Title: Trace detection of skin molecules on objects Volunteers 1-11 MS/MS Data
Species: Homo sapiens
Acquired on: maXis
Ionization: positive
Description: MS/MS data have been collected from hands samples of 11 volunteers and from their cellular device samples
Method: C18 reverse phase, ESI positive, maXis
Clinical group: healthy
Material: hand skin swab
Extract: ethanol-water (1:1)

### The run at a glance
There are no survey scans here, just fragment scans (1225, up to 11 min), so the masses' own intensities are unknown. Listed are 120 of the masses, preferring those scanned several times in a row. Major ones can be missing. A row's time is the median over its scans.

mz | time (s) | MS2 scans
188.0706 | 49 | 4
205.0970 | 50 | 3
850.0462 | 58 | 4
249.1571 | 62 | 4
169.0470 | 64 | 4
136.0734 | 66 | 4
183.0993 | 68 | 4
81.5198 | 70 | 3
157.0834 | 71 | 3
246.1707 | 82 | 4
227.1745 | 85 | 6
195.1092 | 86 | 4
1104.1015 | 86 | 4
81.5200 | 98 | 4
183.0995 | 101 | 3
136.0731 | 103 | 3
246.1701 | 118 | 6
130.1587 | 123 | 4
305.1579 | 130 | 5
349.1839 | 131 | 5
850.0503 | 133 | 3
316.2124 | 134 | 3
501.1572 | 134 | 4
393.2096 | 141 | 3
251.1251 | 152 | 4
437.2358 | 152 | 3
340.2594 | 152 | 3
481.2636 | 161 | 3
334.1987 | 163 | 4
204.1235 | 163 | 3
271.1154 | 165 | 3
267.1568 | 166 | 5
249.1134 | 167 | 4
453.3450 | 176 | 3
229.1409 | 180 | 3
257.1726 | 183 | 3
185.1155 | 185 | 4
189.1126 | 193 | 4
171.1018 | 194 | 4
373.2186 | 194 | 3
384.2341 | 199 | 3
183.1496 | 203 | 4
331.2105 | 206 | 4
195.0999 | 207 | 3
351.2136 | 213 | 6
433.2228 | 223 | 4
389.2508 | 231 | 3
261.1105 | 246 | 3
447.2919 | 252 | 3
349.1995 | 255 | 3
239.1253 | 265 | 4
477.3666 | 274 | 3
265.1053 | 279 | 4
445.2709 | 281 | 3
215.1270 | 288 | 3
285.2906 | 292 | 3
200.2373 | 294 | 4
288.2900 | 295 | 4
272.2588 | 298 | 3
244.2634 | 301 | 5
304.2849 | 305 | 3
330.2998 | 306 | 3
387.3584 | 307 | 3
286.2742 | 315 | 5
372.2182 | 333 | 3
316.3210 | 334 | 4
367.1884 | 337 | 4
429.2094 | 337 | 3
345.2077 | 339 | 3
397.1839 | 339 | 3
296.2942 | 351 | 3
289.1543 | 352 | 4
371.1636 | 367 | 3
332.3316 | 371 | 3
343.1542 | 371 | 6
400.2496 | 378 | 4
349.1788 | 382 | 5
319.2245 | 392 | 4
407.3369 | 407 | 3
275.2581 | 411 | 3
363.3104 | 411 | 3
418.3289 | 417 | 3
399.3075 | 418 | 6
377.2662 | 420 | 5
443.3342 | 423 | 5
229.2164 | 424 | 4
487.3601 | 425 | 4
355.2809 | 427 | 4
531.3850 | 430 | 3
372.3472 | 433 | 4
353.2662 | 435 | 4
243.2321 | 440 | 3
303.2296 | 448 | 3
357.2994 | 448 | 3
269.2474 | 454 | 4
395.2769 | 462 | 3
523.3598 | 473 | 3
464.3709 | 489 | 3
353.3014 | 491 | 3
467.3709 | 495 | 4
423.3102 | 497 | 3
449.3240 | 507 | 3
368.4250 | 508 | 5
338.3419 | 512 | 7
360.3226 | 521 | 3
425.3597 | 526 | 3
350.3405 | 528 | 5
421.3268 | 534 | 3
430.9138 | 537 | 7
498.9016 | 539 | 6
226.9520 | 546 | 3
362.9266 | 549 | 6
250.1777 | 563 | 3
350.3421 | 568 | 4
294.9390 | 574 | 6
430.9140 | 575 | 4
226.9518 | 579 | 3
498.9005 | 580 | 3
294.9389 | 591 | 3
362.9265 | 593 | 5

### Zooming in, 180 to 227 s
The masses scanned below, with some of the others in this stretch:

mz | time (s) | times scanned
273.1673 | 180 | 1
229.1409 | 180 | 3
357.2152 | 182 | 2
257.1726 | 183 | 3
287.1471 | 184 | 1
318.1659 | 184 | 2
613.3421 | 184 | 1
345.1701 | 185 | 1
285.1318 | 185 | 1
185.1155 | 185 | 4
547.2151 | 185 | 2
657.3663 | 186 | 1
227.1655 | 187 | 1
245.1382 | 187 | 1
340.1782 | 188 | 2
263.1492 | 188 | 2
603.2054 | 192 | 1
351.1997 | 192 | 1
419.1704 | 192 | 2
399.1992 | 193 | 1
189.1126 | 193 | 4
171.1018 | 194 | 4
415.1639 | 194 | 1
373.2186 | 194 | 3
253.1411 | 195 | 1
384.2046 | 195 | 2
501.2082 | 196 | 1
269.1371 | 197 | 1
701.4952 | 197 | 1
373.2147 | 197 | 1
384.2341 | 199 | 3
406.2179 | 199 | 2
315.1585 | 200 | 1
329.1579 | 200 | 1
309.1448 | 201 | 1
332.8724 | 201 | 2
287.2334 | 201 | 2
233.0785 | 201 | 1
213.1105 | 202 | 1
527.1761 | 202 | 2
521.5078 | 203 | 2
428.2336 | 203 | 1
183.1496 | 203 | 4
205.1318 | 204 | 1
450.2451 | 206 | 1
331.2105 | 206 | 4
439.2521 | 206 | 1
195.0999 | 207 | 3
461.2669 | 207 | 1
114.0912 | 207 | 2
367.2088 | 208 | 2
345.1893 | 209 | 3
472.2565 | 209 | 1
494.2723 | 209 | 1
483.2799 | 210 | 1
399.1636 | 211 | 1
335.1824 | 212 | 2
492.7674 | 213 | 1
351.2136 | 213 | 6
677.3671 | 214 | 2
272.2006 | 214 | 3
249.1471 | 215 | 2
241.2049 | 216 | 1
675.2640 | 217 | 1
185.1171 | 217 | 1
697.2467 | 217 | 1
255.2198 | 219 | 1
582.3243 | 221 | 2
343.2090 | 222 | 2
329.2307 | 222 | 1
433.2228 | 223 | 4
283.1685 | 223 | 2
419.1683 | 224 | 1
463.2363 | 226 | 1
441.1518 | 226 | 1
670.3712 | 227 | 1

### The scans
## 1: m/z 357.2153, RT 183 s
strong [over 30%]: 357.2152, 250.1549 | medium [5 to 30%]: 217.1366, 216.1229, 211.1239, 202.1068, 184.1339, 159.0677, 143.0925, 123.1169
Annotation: By mass alone: 123.1169 C9H15+. No confident formula. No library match.

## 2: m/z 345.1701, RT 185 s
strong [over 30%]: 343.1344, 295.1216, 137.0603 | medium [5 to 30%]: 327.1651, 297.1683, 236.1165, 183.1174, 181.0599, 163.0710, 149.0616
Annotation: The ion is C20H25O5+. A better scan would help confirm this. Much of the strong signal is not assigned to this ion.

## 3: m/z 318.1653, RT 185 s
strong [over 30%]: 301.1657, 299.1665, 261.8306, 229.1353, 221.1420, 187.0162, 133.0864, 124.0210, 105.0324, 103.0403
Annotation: By mass alone: 133.0864 C6H13O3+. No confident formula. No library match.

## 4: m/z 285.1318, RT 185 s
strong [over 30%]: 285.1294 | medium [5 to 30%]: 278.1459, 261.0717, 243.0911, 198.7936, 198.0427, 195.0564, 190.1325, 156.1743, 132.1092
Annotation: Best ion formula, uncertain: C12H22NaO6+. Another ion of the same compound would help confirm this. Much of the strong signal is not assigned to this ion.

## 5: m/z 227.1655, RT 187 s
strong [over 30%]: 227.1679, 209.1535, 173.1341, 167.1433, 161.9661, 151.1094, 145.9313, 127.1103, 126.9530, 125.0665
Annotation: Mass differences fit H2O to 209.1535, C2H4O2 to 167.1433. No confident formula. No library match.

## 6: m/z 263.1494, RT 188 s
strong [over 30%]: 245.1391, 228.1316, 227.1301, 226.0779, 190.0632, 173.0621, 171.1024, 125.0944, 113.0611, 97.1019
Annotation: Best ion formula, uncertain: C12H23O6+. A better scan would help confirm this. Much of the strong signal is not assigned to this ion.

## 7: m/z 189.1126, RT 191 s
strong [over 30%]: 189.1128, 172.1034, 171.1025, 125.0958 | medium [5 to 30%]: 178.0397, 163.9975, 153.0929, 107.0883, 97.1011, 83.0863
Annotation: Likely formula C9H16O4 ([M+H]+, ion C9H17O4+). Estimated probability 0.86.
Candidates for C9H16O4 [M+H]+, with the chance of each:
- Azelaic acid, O=C(O)CCCCCCCC(=O)O 0.35
- not listed 0.65
Assigned peaks:
- 83.0863 = C6H11+
- 97.1011 = C7H13+ loss of C2H4O4
- 125.0958 = C8H13O+ loss of CH2O2 + H2O
- 171.1025 = C9H15O3+ loss of H2O
- 189.1128 = C9H17O4+ (precursor)

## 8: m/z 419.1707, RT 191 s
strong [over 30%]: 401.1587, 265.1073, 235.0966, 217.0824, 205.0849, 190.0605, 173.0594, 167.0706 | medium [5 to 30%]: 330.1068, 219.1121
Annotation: Best ion formula, uncertain: C22H27O8+. A better scan would help confirm this. Much of the strong signal is not assigned to this ion.

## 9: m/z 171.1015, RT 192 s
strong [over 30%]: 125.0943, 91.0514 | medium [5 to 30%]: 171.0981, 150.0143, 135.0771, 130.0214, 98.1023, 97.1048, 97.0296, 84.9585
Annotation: Elutes with scan 7, and together they fit one molecule, C9H16O4, as [M+H]+ there and [M+H-H2O]+ here. From this scan alone: Mass differences fit CH2O2 to 125.0943. No confident formula. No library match.

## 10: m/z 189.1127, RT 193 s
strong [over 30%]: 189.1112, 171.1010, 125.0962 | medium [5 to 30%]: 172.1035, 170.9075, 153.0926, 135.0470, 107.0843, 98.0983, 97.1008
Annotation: Tentatively Azelaic acid, O=C(O)CCCCCCCC(=O)O (C9H16O4, [M+H]+). Estimated probability 0.64. Class: Fatty Acyls. A better scan would help confirm this.
Candidates for C9H16O4 [M+H]+, with the chance of each:
- Azelaic acid, O=C(O)CCCCCCCC(=O)O 0.64
- not listed 0.36
Assigned peaks:
- 97.1008 = C7H13+ loss of C2H4O4
- 125.0962 = C8H13O+ loss of CH2O2 + H2O
- 171.1010 = C9H15O3+ loss of H2O
- 189.1112 = C9H17O4+ (precursor)

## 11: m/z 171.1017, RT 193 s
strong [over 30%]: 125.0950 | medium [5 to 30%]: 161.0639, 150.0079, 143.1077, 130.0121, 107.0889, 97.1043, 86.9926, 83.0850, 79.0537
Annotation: Elutes with scan 10, and the two masses fit one molecule, C9H16O4, as [M+H]+ there and [M+H-H2O]+ here. That would make the ion C9H15O3+.

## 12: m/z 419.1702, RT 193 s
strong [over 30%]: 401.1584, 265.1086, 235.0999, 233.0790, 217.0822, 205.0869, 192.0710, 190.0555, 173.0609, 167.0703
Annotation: Best ion formula, uncertain: C22H27O8+. A better scan would help confirm this.

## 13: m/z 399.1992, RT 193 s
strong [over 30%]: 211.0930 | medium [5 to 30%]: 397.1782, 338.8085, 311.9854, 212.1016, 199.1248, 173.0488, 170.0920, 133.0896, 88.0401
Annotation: Comes out with scan 10, and the two masses fit one molecule, C9H16O4, as [M+H]+ there and [2M+Na]+ here. Tentatively Azelaic acid, O=C(O)CCCCCCCC(=O)O (C9H16O4, [2M+Na]+). Another ion of the same compound would help confirm this. Estimated probability 0.54.
Assigned peaks:
- 211.0930 = C9H16NaO4+

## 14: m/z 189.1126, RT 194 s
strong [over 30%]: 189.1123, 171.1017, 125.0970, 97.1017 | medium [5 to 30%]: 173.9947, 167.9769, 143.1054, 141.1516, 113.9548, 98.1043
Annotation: Tentatively Azelaic acid, O=C(O)CCCCCCCC(=O)O (C9H16O4, [M+H]+). Estimated probability 0.66. Class: Fatty Acyls.
Candidates for C9H16O4 [M+H]+, with the chance of each:
- Azelaic acid, O=C(O)CCCCCCCC(=O)O 0.66
- not listed 0.34
Assigned peaks:
- 97.1017 = C7H13+ loss of C2H4O4
- 125.0970 = C8H13O+ loss of CH2O2 + H2O
- 171.1017 = C9H15O3+ loss of H2O
- 189.1123 = C9H17O4+ (precursor)

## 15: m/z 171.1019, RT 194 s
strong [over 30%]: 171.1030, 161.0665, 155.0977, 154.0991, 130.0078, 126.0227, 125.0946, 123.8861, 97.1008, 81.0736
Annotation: Appears at about the same time as scan 10, and together they fit one molecule, C9H16O4, as [M+H]+ there and [M+H-H2O]+ here. That would make the ion C9H15O3+.

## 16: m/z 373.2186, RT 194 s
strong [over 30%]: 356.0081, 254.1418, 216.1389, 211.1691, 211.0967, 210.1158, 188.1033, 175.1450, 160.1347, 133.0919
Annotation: Formula candidates: C18H33N2O4S+ 0.09. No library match.

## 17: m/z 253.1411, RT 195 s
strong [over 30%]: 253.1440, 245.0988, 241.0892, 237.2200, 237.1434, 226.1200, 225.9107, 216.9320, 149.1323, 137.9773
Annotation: No confident formula. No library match.

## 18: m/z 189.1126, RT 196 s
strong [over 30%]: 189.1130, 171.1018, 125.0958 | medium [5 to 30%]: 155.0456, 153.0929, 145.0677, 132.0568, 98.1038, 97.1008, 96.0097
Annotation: Best ion formula, uncertain: C9H17O4+.

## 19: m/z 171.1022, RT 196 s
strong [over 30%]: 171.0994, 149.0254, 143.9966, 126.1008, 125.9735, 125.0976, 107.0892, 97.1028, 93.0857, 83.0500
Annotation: Appears at about the same time as scan 10, and together they fit one molecule, C9H16O4, as [M+H]+ there and [M+H-H2O]+ here. That would make the ion C9H15O3+.

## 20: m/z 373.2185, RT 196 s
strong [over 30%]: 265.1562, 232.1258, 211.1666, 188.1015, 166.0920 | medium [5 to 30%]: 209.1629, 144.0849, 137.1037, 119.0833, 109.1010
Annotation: By mass alone: 109.1010 C8H13+. No confident formula. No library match.

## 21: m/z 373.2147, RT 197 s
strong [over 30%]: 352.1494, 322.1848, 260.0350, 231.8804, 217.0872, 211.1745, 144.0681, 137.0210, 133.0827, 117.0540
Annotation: Best ion formula, uncertain: C21H29N2O4+. Much of the strong signal is not assigned to this ion.

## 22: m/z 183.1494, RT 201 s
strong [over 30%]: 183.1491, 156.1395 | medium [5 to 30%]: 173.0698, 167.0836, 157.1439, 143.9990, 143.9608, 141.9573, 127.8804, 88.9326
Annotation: The ion is C10H19N2O+. A better scan would help confirm this. Much of the strong signal is not assigned to this ion.

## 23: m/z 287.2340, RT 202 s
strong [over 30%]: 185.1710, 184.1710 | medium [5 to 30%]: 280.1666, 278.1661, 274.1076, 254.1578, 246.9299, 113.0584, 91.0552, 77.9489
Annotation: Best ion formula, uncertain: C15H31N2O3+. A better scan would help confirm this. Much of the strong signal is not assigned to this ion.

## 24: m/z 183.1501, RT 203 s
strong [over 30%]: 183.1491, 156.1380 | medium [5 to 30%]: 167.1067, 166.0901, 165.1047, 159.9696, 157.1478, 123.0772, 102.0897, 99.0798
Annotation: Likely formula C10H18N2O ([M+H]+, ion C10H19N2O+). A better scan would help confirm this. Estimated probability 0.92.
Assigned peaks:
- 99.0798 = C6H11O+ loss of C4H8N2
- 156.1380 = C9H18NO+ loss of HCN
- 183.1491 = C10H19N2O+ (precursor)

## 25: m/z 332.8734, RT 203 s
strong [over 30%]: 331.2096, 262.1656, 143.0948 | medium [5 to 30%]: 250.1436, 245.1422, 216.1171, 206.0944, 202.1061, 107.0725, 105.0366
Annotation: No confident formula. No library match.

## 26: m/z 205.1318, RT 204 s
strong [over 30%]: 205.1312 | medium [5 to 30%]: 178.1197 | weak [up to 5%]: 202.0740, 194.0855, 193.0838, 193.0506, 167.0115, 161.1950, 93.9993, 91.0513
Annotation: Comes out with scan 24, and together they fit one molecule, C10H18N2O, as [M+H]+ there and [M+Na]+ here. That would make the ion C10H18N2NaO+.

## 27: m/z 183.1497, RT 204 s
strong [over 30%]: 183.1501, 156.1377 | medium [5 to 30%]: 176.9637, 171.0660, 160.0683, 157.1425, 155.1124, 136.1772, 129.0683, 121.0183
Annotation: The ion is C10H19N2O+. A better scan would help confirm this.

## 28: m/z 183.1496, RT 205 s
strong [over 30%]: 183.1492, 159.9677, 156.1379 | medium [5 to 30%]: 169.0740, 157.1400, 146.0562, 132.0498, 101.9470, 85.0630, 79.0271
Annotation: The ion is C10H19N2O+. A better scan would help confirm this. Much of the strong signal is not assigned to this ion.

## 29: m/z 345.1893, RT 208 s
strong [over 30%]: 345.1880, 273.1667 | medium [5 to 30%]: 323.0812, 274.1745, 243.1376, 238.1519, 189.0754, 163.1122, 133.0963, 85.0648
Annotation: By mass alone: 163.1122 C11H15O+, 133.0963 C5H13N2O2+. No confident formula. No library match.

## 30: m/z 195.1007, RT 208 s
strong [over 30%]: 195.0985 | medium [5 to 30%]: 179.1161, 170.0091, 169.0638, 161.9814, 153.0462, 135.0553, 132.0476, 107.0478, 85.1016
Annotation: By mass alone: 85.1016 C6H13+. No confident formula. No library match.

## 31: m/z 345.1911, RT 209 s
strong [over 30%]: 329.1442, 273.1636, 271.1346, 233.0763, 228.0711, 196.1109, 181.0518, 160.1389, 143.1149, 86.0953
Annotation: By mass alone: 86.0953 C5H12N+. No confident formula. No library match.

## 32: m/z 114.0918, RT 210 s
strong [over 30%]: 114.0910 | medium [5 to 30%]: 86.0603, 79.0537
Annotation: Likely formula C6H11NO ([M+H]+, ion C6H12NO+). A better scan would help confirm this. Estimated probability 0.77.
Candidates for C6H11NO [M+H]+, with the chance of each:
- 1-Ethyl-2-pyrrolidinone, CCN1CCCC1=O 0.20
- not listed 0.80
Assigned peaks:
- 79.0537 = C6H7+ loss of H2O + NH3
- 86.0603 = C4H8NO+ loss of C2H4
- 114.0910 = C6H12NO+ (precursor)

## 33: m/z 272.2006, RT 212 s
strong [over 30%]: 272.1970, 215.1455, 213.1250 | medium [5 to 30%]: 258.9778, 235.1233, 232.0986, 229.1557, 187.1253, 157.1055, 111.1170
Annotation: Mass differences fit C3H9N to 213.1250. By mass alone: 111.1170 C8H15+. No confident formula. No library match.

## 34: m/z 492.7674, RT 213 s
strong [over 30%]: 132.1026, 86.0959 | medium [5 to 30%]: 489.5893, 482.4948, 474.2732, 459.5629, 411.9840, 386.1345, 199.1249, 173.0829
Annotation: By mass alone: 132.1026 C6H14NO2+, 86.0959 C5H12N+. No confident formula. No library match.

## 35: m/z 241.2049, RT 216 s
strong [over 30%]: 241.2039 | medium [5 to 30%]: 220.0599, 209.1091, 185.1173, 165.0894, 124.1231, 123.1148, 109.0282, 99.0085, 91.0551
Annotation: No confident formula. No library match.

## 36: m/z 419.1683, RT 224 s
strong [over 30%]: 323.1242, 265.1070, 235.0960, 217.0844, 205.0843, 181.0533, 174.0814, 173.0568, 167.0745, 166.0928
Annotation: No confident formula. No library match.

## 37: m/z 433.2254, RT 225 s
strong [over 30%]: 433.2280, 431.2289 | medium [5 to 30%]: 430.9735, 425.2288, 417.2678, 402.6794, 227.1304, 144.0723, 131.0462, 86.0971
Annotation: By mass alone: 86.0971 C5H12N+. No confident formula. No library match.

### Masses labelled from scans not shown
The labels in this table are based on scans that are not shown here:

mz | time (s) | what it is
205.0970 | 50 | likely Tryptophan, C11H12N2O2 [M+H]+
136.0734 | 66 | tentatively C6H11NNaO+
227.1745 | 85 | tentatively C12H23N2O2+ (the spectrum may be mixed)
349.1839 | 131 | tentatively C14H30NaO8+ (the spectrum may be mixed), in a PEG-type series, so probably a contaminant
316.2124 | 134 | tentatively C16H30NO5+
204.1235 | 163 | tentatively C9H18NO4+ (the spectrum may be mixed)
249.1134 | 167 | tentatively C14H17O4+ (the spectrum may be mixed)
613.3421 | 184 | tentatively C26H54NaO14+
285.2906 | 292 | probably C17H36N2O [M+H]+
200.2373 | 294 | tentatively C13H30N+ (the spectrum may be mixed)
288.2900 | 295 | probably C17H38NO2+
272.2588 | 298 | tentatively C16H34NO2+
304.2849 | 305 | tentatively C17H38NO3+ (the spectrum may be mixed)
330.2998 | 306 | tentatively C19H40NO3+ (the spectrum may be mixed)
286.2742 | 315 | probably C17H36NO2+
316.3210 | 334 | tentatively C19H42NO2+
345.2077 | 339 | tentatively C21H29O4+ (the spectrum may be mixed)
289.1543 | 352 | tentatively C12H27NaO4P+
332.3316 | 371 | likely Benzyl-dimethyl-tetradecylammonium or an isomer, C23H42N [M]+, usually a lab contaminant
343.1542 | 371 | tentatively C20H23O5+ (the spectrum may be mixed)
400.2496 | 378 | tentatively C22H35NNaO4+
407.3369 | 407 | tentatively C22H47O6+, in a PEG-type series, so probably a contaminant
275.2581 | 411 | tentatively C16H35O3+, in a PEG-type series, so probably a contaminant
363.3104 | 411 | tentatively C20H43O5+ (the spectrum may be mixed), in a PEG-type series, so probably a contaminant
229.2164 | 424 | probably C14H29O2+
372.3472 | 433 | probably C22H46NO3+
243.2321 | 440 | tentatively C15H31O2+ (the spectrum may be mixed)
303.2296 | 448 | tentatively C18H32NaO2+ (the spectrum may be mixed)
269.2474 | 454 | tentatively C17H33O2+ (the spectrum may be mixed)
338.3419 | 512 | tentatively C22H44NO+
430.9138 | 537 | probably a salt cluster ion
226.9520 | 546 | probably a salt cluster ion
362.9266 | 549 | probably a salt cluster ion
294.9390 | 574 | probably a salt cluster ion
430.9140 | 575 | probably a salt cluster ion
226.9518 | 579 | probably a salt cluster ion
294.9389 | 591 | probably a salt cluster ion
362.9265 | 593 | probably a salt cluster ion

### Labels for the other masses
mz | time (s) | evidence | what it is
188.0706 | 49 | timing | probably [M+H-NH3]+ of the molecule that gives 205.0970 (likely Tryptophan)
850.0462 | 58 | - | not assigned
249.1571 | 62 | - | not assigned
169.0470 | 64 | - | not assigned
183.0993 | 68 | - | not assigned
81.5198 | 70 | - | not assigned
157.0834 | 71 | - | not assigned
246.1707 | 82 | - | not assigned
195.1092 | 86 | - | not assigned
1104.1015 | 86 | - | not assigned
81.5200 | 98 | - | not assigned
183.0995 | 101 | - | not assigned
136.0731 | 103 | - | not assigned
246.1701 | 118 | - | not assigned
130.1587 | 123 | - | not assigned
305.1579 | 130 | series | probably a PEG-type polymer or detergent, one of a series 44.026 Da apart in neutral mass
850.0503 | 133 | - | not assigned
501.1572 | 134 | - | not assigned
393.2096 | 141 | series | probably a PEG-type polymer or detergent, one of a series 44.026 Da apart in neutral mass
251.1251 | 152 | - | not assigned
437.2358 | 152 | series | probably a PEG-type polymer or detergent, one of a series 44.026 Da apart in neutral mass
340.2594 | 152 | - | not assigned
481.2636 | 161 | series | probably a PEG-type polymer or detergent, one of a series 44.026 Da apart in neutral mass
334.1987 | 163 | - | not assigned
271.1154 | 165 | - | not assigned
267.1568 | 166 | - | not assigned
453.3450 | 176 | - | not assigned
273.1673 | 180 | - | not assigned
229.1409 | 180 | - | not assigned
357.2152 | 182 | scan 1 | not assigned
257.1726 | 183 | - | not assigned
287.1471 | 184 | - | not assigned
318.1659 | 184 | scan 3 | not assigned
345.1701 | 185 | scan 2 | probably C20H25O5+ (the spectrum may be mixed)
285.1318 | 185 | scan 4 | tentatively C12H22NaO6+ (the spectrum may be mixed)
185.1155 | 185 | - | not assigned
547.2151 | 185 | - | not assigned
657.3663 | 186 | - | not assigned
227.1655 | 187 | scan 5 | not assigned
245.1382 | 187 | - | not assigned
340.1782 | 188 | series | probably a PEG-type polymer or detergent, one of a series 44.026 Da apart in neutral mass
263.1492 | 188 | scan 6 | tentatively C12H23O6+ (the spectrum may be mixed)
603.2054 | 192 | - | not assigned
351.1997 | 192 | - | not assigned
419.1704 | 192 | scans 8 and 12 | tentatively C22H27O8+ (the spectrum may be mixed)
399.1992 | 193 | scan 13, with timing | probably [2M+Na]+ of the molecule that gives 189.1126 (tentatively Azelaic acid)
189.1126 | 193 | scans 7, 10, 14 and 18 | tentatively Azelaic acid, C9H16O4 [M+H]+
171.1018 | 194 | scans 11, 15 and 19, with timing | probably [M+H-H2O]+ of the molecule that gives 189.1126 (tentatively Azelaic acid)
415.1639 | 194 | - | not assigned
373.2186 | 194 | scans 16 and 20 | not assigned
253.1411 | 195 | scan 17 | not assigned
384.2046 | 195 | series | probably a PEG-type polymer or detergent, one of a series 44.026 Da apart in neutral mass
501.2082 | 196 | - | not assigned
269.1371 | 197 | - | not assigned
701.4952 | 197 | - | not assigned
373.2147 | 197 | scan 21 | tentatively C21H29N2O4+ (the spectrum may be mixed)
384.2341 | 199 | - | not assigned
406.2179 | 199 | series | probably a PEG-type polymer or detergent, one of a series 44.026 Da apart in neutral mass
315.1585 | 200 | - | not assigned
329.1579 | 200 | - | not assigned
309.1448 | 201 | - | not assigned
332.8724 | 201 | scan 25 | not assigned
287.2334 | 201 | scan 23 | tentatively C15H31N2O3+ (the spectrum may be mixed)
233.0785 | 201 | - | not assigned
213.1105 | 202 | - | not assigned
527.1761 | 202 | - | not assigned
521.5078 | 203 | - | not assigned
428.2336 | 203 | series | probably a PEG-type polymer or detergent, one of a series 44.026 Da apart in neutral mass
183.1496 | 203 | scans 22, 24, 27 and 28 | probably C10H18N2O [M+H]+
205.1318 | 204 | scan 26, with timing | probably [M+Na]+ of the molecule that gives 183.1496 (C10H18N2O)
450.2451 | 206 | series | probably a PEG-type polymer or detergent, one of a series 44.026 Da apart in neutral mass
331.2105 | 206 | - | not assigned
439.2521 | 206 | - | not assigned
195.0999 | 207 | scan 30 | not assigned
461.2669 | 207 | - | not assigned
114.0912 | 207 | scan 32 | probably C6H11NO [M+H]+
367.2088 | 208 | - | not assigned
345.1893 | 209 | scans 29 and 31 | not assigned
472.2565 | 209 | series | probably a PEG-type polymer or detergent, one of a series 44.026 Da apart in neutral mass
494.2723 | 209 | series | probably a PEG-type polymer or detergent, one of a series 44.026 Da apart in neutral mass
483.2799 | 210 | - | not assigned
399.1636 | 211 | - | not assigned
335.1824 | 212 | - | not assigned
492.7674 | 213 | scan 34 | not assigned
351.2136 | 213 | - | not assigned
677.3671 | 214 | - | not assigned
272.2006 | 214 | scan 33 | not assigned
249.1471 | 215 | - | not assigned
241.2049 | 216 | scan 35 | not assigned
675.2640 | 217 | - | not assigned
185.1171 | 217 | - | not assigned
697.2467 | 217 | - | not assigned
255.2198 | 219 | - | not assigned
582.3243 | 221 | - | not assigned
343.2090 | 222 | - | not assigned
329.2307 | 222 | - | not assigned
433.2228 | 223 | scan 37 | not assigned
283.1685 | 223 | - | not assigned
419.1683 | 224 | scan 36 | not assigned
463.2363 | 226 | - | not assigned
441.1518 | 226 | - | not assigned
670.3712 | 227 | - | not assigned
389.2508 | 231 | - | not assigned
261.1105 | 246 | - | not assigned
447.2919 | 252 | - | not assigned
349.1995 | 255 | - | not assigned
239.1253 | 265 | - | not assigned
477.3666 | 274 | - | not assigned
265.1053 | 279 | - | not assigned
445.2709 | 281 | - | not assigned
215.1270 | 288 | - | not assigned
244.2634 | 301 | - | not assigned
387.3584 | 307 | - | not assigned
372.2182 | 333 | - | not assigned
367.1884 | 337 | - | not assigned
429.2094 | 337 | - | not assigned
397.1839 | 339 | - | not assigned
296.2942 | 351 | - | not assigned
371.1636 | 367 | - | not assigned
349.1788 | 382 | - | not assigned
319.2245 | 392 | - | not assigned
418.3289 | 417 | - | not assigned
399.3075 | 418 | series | probably a PEG-type polymer or detergent, one of a series 44.026 Da apart in neutral mass
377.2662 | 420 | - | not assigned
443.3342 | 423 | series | probably a PEG-type polymer or detergent, one of a series 44.026 Da apart in neutral mass
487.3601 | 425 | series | probably a PEG-type polymer or detergent, one of a series 44.026 Da apart in neutral mass
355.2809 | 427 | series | probably a PEG-type polymer or detergent, one of a series 44.026 Da apart in neutral mass
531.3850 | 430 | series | probably a PEG-type polymer or detergent, one of a series 44.026 Da apart in neutral mass
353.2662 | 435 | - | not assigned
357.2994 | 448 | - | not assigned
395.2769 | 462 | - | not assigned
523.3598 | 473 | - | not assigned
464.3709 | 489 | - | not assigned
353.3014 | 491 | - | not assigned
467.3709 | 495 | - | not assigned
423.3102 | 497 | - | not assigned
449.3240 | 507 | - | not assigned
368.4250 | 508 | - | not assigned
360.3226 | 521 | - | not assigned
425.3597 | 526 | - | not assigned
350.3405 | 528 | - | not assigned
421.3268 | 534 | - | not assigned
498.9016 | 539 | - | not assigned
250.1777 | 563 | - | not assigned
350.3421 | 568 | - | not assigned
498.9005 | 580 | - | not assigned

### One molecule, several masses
- At 50 s, 2 masses probably come from one molecule, likely Tryptophan (C11H12N2O2): 205.0970 [M+H]+ and 188.0706 [M+H-NH3]+.
- At 193 s, 3 masses probably come from one molecule, tentatively Azelaic acid (C9H16O4): 189.1126 [M+H]+, 171.1018 [M+H-H2O]+ and 399.1992 [2M+Na]+.
- At 203 s, 2 masses probably come from one molecule, C10H18N2O: 183.1496 [M+H]+ and 205.1318 [M+Na]+.